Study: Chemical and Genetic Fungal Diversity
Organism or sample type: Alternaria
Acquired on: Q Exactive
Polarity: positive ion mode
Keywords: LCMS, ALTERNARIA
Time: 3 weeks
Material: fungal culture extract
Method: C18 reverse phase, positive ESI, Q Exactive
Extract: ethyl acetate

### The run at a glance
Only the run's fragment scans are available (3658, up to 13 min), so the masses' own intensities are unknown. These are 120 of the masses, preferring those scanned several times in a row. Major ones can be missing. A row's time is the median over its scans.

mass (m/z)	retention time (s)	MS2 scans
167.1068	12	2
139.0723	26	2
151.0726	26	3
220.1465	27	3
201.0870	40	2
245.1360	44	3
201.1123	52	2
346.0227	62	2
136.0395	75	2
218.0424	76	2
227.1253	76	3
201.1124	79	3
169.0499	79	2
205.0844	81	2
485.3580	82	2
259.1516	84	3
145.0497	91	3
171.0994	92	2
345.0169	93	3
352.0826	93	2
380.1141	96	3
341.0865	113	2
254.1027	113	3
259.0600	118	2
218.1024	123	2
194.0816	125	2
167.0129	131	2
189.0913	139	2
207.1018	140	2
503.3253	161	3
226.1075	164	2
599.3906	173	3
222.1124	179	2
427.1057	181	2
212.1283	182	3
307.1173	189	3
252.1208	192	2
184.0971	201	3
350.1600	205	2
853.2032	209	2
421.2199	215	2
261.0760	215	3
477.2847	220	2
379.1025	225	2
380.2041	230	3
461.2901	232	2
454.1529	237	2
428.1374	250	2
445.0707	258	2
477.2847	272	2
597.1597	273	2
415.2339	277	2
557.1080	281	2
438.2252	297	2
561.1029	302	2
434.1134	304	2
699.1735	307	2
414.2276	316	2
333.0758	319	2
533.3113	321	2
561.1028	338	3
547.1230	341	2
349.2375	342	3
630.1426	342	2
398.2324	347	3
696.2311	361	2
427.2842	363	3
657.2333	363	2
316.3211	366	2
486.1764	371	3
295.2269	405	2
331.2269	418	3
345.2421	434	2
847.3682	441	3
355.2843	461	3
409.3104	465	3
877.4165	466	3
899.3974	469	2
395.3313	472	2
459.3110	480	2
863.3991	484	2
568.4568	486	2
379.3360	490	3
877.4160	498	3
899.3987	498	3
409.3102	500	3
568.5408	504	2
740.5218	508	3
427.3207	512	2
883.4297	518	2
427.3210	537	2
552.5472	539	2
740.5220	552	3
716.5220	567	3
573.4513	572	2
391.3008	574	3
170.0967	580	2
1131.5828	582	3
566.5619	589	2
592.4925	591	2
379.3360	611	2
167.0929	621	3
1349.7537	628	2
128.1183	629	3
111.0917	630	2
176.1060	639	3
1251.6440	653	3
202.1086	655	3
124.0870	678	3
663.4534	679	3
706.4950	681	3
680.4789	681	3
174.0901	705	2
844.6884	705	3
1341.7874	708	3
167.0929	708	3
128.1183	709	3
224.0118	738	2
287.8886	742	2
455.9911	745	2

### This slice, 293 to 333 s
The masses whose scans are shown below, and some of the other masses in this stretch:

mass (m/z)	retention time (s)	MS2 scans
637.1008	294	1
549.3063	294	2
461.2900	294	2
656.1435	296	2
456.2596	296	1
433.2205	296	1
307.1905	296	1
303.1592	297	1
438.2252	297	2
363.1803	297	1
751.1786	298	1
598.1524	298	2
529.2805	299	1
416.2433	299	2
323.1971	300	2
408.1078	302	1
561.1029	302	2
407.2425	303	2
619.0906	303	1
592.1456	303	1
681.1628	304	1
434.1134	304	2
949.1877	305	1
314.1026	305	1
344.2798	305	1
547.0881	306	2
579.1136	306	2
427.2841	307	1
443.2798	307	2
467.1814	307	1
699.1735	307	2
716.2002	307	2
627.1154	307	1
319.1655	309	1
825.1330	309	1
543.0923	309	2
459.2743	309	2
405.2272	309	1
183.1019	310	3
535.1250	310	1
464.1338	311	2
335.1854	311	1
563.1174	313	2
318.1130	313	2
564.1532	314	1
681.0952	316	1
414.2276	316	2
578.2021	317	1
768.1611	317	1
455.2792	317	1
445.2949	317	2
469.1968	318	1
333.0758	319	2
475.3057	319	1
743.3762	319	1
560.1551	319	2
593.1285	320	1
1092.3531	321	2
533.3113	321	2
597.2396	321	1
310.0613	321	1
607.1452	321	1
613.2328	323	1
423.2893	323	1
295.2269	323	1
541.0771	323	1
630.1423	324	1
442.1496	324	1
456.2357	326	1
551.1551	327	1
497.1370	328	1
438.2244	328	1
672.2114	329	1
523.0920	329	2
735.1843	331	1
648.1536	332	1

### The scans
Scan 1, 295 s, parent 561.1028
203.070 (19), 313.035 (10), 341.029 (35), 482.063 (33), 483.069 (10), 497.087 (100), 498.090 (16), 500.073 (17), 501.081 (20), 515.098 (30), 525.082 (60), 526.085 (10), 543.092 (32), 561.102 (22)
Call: C29H21O12+; most likely C29H20O12 as [M+H]+. No structure assigned.
Peak formulas, by exact mass: 203.070 C12H11O3+ | 313.035 C16H9O7+ | 341.029 C17H9O8+ | 482.063 C27H14O9+• | 497.087 C28H17O9+ (loss of CH2O2 + H2O) | 500.073 C27H16O10+• | 501.081 C27H17O10+ (loss of C2H4O2) | 515.098 C28H19O10+ (loss of CH2O2) | 525.082 C29H17O10+ (loss of 2 H2O) | 543.092 C29H19O11+ (loss of H2O) | 561.102 precursor

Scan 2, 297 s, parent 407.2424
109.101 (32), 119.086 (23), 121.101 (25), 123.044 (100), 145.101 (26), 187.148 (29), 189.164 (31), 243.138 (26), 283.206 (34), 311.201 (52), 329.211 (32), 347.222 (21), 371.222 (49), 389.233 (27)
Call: C23H35O6+; most likely C23H34O6 as [M+H]+. No structure assigned.
Peak formulas, by exact mass: 109.101 C8H13+ | 119.086 C9H11+ | 121.101 C9H13+ | 123.044 C7H7O2+ | 145.101 C11H13+ | 187.148 C14H19+ | 189.164 C14H21+ | 243.138 C16H19O2+ | 283.206 C20H27O+ | 311.201 C21H27O2+ | 329.211 C21H29O3+ (loss of C2H6O3) | 347.222 C21H31O4+ (loss of C2H4O2) | 371.222 C23H31O4+ (loss of 2 H2O) | 389.233 C23H33O5+ (loss of H2O)

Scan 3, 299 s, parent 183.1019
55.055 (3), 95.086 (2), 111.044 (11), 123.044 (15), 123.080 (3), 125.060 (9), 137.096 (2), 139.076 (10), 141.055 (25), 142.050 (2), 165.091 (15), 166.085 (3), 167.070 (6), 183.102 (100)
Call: C10H15O3+; most likely C10H14O3 as [M+H]+. No structure assigned.
Peak formulas, by exact mass: 55.055 C4H7+ | 95.086 C7H11+ (loss of C3H4O3) | 111.044 C6H7O2+ (loss of C4H8O) | 123.044 C7H7O2+ (loss of C3H8O) | 123.080 C8H11O+ (loss of C2H4O2) | 125.060 C7H9O2+ (loss of C3H6O) | 137.096 C9H13O+ (loss of CH2O2) | 139.076 C8H11O2+ (loss of C2H4O) | 141.055 C7H9O3+ (loss of C3H6) | 165.091 C10H13O2+ (loss of H2O) | 167.070 C9H11O3+ (loss of CH4) | 183.102 precursor

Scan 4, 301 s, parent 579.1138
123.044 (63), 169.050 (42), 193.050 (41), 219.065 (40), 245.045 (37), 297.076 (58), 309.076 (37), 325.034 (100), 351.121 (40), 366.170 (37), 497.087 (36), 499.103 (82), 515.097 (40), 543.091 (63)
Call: C29H23O13+; most likely C29H22O13 as [M+H]+. No structure assigned.
Peak formulas, by exact mass: 123.044 C7H7O2+ | 169.050 C8H9O4+ | 193.050 C10H9O4+ | 219.065 C12H11O4+ | 245.045 C13H9O5+ | 297.076 C17H13O5+ | 309.076 C18H13O5+ | 325.034 C17H9O7+ | 497.087 C28H17O9+ | 499.103 C28H19O9+ (loss of CH4O4) | 515.097 C28H19O10+ (loss of CH2O2 + H2O) | 543.091 C29H19O11+ (loss of 2 H2O)

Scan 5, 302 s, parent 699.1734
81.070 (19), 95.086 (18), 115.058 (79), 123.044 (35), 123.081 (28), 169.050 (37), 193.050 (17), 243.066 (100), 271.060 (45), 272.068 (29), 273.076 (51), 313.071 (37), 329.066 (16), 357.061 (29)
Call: Fragments with one fitting formula: 169.050 C8H9O4+, 123.081 C8H11O+, 123.044 C7H7O2+, 95.086 C7H11+, 81.070 C6H9+. Formula candidates: C34H35O14S+, score 0.35.

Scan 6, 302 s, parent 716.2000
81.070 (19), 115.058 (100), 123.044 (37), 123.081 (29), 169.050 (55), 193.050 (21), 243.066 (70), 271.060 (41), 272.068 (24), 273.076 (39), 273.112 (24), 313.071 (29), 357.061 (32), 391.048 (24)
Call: Fragments with one fitting formula: 169.050 C8H9O4+, 123.081 C8H11O+, 123.044 C7H7O2+, 81.070 C6H9+. Formula candidates: C34H38NO14S+, score 0.25.

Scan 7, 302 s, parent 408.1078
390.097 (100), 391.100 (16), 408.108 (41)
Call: Best ion formula, uncertain: C22H18NO7+.
Peak formulas, by exact mass: 390.097 C22H16NO6+ (loss of H2O) | 408.108 precursor

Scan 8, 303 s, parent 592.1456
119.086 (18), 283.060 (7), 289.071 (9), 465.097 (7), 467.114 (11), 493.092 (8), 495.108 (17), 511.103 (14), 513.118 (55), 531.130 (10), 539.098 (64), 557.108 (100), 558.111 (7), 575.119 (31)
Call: C30H26NO12+; most likely C30H22O12 as [M+NH4]+. No structure assigned.
Peak formulas, by exact mass: 119.086 C9H11+ | 283.060 C16H11O5+ | 289.071 C15H13O6+ | 465.097 C28H17O7+ | 467.114 C28H19O7+ | 493.092 C29H17O8+ | 495.108 C29H19O8+ | 511.103 C29H19O9+ | 513.118 C29H21O9+ (loss of CH5NO3) | 531.130 C29H23O10+ (loss of CH3NO2) | 539.098 C30H19O10+ (loss of 2 H2O + NH3) | 557.108 C30H21O11+ (loss of H2O + NH3) | 575.119 C30H23O12+ (loss of NH3)

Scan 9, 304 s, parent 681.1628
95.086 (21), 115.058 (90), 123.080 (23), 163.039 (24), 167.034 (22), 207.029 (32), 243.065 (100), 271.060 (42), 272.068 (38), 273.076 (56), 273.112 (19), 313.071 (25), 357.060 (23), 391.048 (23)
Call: Fragments with one fitting formula: 123.080 C8H11O+, 95.086 C7H11+.

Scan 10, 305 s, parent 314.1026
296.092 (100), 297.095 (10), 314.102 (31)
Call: C17H16NO5+; most likely C17H15NO5 as [M+H]+. No structure assigned.
Peak formulas, by exact mass: 296.092 C17H14NO4+ (loss of H2O) | 314.102 precursor

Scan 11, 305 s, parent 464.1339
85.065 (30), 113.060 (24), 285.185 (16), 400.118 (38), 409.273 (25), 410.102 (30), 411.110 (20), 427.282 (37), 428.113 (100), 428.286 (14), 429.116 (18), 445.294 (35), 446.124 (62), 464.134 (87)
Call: C25H22NO8+; most likely C25H21NO8 as [M+H]+. No structure assigned.
Possible structures for C25H21NO8 [M+H]+ (probability): Cc1cc2cc3c(c(O)c2c(=O)[nH]1)-c1c(c(O)c2oc4c(c(=O)c2c1O)C(O)CCC4O)CC3 (in silico), p=5% | COc1c2c(c(O)c3c(=O)c4c(oc13)C(O)CCC4O)-c1c(cc3cc[nH]c(=O)c3c1O)CC2 (in silico), p=5% | not listed, p=90%
Peak formulas, by exact mass: 85.065 C5H9O+ | 113.060 C6H9O2+ | 400.118 C24H18NO5+ (loss of CH2O2 + H2O) | 410.102 C25H16NO5+ (loss of 3 H2O) | 411.110 C25H17NO5+• | 428.113 C25H18NO6+ (loss of 2 H2O) | 446.124 C25H20NO7+ (loss of H2O) | 464.134 precursor

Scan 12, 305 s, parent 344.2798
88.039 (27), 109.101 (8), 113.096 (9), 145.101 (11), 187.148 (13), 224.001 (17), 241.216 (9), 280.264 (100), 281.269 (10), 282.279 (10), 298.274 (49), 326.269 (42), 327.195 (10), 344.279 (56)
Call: Composition C19H38NO4+; not identified further.
Peak formulas, by exact mass: 88.039 C3H6NO2+ | 109.101 C8H13+ | 113.096 C7H13O+ | 145.101 C11H13+ | 187.148 C14H19+ | 241.216 C15H29O2+ | 280.264 C18H34NO+ (loss of CH2O2 + H2O) | 282.279 C18H36NO+ (loss of CH2O3) | 298.274 C18H36NO2+ (loss of CH2O2) | 326.269 C19H36NO3+ (loss of H2O) | 344.279 precursor

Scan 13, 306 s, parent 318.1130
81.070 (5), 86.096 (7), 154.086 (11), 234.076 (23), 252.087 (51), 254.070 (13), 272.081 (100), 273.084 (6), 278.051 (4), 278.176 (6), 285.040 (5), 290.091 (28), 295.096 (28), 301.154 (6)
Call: Fragments with one fitting formula: 154.086 C8H12NO2+, 86.096 C5H12N+.

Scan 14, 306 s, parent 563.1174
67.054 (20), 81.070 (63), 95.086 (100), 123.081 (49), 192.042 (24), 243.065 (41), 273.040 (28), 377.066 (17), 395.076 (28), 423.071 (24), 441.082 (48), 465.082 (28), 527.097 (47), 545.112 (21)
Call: C29H23O12+; most likely C29H22O12 as [M+H]+. No structure assigned. A better scan would help confirm this.
Peak formulas, by exact mass: 67.054 C5H7+ | 81.070 C6H9+ | 95.086 C7H11+ | 123.081 C8H11O+ | 192.042 C10H8O4+• | 243.065 C14H11O4+ | 273.040 C14H9O6+ | 377.066 C21H13O7+ | 395.076 C21H15O8+ | 423.071 C22H15O9+ | 441.082 C22H17O10+ | 465.082 C24H17O10+ (loss of C5H6O2) | 527.097 C29H19O10+ (loss of 2 H2O)

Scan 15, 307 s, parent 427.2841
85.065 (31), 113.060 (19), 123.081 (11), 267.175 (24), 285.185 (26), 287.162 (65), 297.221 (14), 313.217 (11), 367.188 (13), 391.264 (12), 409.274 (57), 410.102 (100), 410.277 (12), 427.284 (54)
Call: Composition C27H39O4+; not identified further.
Peak formulas, by exact mass: 85.065 C5H9O+ | 113.060 C6H9O2+ | 123.081 C8H11O+ | 267.175 C19H23O+ | 285.185 C19H25O2+ | 297.221 C21H29O+ | 313.217 C21H29O2+ | 391.264 C27H35O2+ (loss of 2 H2O) | 409.274 C27H37O3+ (loss of H2O) | 427.284 precursor

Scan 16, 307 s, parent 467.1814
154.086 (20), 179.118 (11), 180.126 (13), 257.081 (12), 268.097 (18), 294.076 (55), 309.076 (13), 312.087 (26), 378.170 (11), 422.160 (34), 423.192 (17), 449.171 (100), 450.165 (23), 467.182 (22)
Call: Best ion formula, uncertain: C25H27N2O7+.
Peak formulas, by exact mass: 154.086 C8H12NO2+ | 179.118 C10H15N2O+ | 180.126 C10H16N2O+• | 257.081 C15H13O4+ | 268.097 C16H14NO3+ | 294.076 C17H12NO4+ | 309.076 C18H13O5+ | 312.087 C17H14NO5+ | 378.170 C23H24NO4+ (loss of C2H3NO3) | 422.160 C24H24NO6+ (loss of CH3NO) | 423.192 C24H27N2O5+ (loss of CO2) | 449.171 C25H25N2O6+ (loss of H2O) | 467.182 precursor

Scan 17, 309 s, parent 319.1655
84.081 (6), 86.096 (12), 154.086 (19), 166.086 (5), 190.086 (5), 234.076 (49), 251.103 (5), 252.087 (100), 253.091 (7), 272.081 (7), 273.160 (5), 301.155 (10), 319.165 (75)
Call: C17H23N2O4+; most likely C17H22N2O4 as [M+H]+. No structure assigned.

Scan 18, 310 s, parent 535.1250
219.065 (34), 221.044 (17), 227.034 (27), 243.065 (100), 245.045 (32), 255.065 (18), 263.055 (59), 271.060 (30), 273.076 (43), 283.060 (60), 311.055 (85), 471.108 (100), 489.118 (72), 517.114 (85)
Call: C28H23O11+; most likely C28H22O11 as [M+H]+. No structure assigned.
Possible structures for C28H22O11 [M+H]+ (probability): ustilaginoidin I, Cc1cc(=O)c2c(O)c3c(cc2o1)C(c1c(O)cc(O)c2c(O)c4c(cc12)OC(CO)CC4=O)C(O)=CC3O, p=18% | not listed, p=82%
Peak formulas, by exact mass: 219.065 C12H11O4+ | 221.044 C11H9O5+ | 227.034 C13H7O4+ | 243.065 C14H11O4+ | 245.045 C13H9O5+ | 255.065 C15H11O4+ | 263.055 C13H11O6+ | 271.060 C15H11O5+ | 273.076 C15H13O5+ | 283.060 C16H11O5+ | 311.055 C17H11O6+ | 471.108 C27H19O8+ (loss of CH2O2 + H2O) | 489.118 C27H21O9+ (loss of CH2O2) | 517.114 C28H21O10+ (loss of H2O)

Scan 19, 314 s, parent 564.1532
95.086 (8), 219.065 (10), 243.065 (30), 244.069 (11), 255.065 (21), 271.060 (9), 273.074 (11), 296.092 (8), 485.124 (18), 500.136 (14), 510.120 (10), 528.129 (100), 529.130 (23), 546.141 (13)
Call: Precursor loses CH2O2 + H2O to 500.136. Fragments with one fitting formula: 95.086 C7H11+.

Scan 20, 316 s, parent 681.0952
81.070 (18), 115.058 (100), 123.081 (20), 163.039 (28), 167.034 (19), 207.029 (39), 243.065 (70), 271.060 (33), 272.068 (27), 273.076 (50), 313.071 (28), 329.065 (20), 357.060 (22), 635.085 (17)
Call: Fragments with one fitting formula: 123.081 C8H11O+, 81.070 C6H9+.

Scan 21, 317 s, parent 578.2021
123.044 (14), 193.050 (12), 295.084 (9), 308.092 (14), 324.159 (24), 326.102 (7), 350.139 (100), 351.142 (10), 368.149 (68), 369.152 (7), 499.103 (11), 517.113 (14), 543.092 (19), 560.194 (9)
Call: Best ion formula, uncertain: C31H32NO10+. A better scan would help confirm this.
Peak formulas, by exact mass: 123.044 C7H7O2+ | 193.050 C10H9O4+ | 308.092 C18H14NO4+ | 324.159 C20H22NO3+ | 326.102 C18H16NO5+ | 350.139 C21H20NO4+ | 368.149 C21H22NO5+ | 560.194 C31H30NO9+ (loss of H2O)

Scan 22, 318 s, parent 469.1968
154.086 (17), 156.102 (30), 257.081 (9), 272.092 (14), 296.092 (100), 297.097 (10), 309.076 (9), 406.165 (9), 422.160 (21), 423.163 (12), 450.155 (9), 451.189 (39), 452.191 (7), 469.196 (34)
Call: C25H29N2O7+; most likely C25H28N2O7 as [M+H]+. No structure assigned.
Peak formulas, by exact mass: 154.086 C8H12NO2+ | 156.102 C8H14NO2+ | 257.081 C15H13O4+ | 272.092 C15H14NO4+ | 296.092 C17H14NO4+ | 309.076 C18H13O5+ | 406.165 C24H24NO5+ (loss of CH5NO2) | 422.160 C24H24NO6+ (loss of CH5NO) | 469.196 precursor

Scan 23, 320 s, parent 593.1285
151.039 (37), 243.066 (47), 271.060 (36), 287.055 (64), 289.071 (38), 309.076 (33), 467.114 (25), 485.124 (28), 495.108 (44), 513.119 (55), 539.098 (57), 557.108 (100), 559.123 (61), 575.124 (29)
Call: C30H25O13+; most likely C30H24O13 as [M+H]+. No structure assigned.
Peak formulas, by exact mass: 151.039 C8H7O3+ | 243.066 C14H11O4+ | 271.060 C15H11O5+ | 287.055 C15H11O6+ | 289.071 C15H13O6+ | 309.076 C18H13O5+ | 467.114 C28H19O7+ | 485.124 C28H21O8+ | 495.108 C29H19O8+ | 513.119 C29H21O9+ (loss of CH4O4) | 539.098 C30H19O10+ (loss of 3 H2O) | 557.108 C30H21O11+ (loss of 2 H2O)

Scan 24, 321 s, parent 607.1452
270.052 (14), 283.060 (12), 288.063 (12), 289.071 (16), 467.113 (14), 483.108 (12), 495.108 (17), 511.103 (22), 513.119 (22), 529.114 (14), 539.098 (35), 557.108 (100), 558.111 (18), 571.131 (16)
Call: C31H27O13+; most likely C31H26O13 as [M+H]+. No structure assigned.
Peak formulas, by exact mass: 270.052 C15H10O5+• | 283.060 C16H11O5+ | 288.063 C15H12O6+• | 289.071 C15H13O6+ | 467.113 C28H19O7+ | 483.108 C28H19O8+ | 495.108 C29H19O8+ | 511.103 C29H19O9+ | 513.119 C29H21O9+ (loss of C2H6O4) | 529.114 C29H21O10+ (loss of C2H6O3) | 539.098 C30H19O10+ | 557.108 C30H21O11+

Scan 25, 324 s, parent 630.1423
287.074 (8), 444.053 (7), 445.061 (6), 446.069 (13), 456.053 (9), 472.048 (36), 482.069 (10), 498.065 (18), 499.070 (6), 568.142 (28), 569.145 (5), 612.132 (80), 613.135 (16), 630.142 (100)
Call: Level 4: C27H31BrF3N3O6 | [M+H]+.
Peak formulas, by exact mass: 287.074 C10H14F3O6+ | 444.053 C18H18BrF3N3O2+ | 456.053 C19H18BrF3N3O2+ | 472.048 C19H18BrF3N3O3+ | 498.065 C21H20BrF3N3O3+ | 568.142 C26H30BrF3N3O3+ (loss of CH2O3) | 612.132 C27H30BrF3N3O5+ (loss of H2O) | 630.142 precursor

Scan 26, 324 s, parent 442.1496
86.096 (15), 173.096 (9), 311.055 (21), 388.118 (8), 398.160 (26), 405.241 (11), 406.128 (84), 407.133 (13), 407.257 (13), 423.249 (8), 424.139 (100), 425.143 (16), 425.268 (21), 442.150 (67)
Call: C23H24NO8+; most likely C23H23NO8 as [M+H]+. No structure assigned.
Peak formulas, by exact mass: 86.096 C5H12N+ | 173.096 C12H13O+ | 311.055 C17H11O6+ | 388.118 C23H18NO5+ (loss of 3 H2O) | 398.160 C22H24NO6+ (loss of CO2) | 406.128 C23H20NO6+ (loss of 2 H2O) | 424.139 C23H22NO7+ (loss of H2O) | 442.150 precursor

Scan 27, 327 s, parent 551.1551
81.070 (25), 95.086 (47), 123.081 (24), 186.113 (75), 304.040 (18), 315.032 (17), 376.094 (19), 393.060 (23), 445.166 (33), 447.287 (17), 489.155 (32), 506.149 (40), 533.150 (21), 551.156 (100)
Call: Fragments with one fitting formula: 123.081 C8H11O+, 95.086 C7H11+, 81.070 C6H9+.

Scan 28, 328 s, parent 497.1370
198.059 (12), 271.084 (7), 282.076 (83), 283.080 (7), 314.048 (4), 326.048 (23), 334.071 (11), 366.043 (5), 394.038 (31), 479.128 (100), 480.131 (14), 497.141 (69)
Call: Precursor loses H2O to 479.128. Formula candidates: C25H25N2O7S+, score 0.18.

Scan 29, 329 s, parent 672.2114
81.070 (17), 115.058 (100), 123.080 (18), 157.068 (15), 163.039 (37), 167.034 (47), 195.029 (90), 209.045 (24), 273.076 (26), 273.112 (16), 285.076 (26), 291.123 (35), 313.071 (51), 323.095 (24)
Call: Fragments with one fitting formula: 123.080 C8H11O+, 81.070 C6H9+.

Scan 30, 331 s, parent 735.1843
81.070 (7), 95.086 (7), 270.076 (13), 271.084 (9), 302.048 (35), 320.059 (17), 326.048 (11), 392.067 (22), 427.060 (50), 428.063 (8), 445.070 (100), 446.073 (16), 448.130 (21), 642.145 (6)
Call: Fragments with one fitting formula: 95.086 C7H11+, 81.070 C6H9+.

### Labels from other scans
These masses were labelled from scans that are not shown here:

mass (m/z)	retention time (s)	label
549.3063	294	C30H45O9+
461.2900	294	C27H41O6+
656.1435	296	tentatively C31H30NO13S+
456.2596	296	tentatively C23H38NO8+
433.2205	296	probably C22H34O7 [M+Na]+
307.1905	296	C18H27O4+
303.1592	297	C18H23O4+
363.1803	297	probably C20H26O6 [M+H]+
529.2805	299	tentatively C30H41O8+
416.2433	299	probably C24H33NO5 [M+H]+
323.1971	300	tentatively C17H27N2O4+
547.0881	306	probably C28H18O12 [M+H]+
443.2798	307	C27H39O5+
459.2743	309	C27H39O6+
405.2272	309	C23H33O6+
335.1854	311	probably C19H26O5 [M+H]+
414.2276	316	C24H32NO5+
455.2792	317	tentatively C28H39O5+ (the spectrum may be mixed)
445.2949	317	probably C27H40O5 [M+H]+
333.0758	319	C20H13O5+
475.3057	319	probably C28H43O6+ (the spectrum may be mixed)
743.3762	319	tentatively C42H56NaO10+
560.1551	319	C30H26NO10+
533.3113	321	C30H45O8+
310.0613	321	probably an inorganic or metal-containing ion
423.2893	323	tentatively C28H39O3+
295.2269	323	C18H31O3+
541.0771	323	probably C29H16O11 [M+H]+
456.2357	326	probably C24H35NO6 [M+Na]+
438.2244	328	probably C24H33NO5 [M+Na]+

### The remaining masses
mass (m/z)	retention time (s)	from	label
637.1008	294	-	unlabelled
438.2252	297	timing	probably [M+Na]+ of the molecule that gives 416.2433 (C24H33NO5)
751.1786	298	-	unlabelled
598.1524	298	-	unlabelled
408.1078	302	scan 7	tentatively C22H18NO7+
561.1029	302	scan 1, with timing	probably [M+H-H2O]+ of the molecule that gives 579.1136 (C29H22O13)
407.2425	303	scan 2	probably C23H34O6 [M+H]+
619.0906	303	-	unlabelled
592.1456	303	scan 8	probably C30H22O12 [M+NH4]+
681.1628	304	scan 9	unlabelled
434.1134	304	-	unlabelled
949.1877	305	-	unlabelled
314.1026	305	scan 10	probably C17H15NO5 [M+H]+
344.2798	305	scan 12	C19H38NO4+
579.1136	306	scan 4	probably C29H22O13 [M+H]+
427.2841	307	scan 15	C27H39O4+
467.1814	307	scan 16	tentatively C25H27N2O7+
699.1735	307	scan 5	unlabelled
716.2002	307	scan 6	unlabelled
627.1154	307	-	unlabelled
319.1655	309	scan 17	probably C17H22N2O4 [M+H]+
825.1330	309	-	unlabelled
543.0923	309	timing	probably [M+H-2H2O]+ of the molecule that gives 579.1136 (C29H22O13)
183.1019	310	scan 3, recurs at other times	probably C10H14O3 [M+H]+ (perhaps background, or a peak's tail)
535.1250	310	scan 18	probably C28H22O11 [M+H]+
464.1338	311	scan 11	probably C25H21NO8 [M+H]+
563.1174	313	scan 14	probably C29H22O12 [M+H]+
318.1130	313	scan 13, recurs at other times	unlabelled (perhaps background, or a peak's tail)
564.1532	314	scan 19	unlabelled
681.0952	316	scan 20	unlabelled
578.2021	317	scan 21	tentatively C31H32NO10+
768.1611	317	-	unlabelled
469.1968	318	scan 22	probably C25H28N2O7 [M+H]+
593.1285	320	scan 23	probably C30H24O13 [M+H]+
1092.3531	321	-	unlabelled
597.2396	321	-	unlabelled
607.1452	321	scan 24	probably C31H26O13 [M+H]+
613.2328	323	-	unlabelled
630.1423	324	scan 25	probably C27H31BrF3N3O6 [M+H]+
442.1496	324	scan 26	probably C23H23NO8 [M+H]+
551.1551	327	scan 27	unlabelled
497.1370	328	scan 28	unlabelled
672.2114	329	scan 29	unlabelled
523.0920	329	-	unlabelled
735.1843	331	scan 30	unlabelled
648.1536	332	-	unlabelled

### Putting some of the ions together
- At 299 s, 2 masses probably come from one molecule, C24H33NO5: 416.2433 [M+H]+ and 438.2252 [M+Na]+.
- At 306 s, 3 masses probably come from one molecule, C29H22O13: 579.1136 [M+H]+, 561.1029 [M+H-H2O]+ and 543.0923 [M+H-2H2O]+.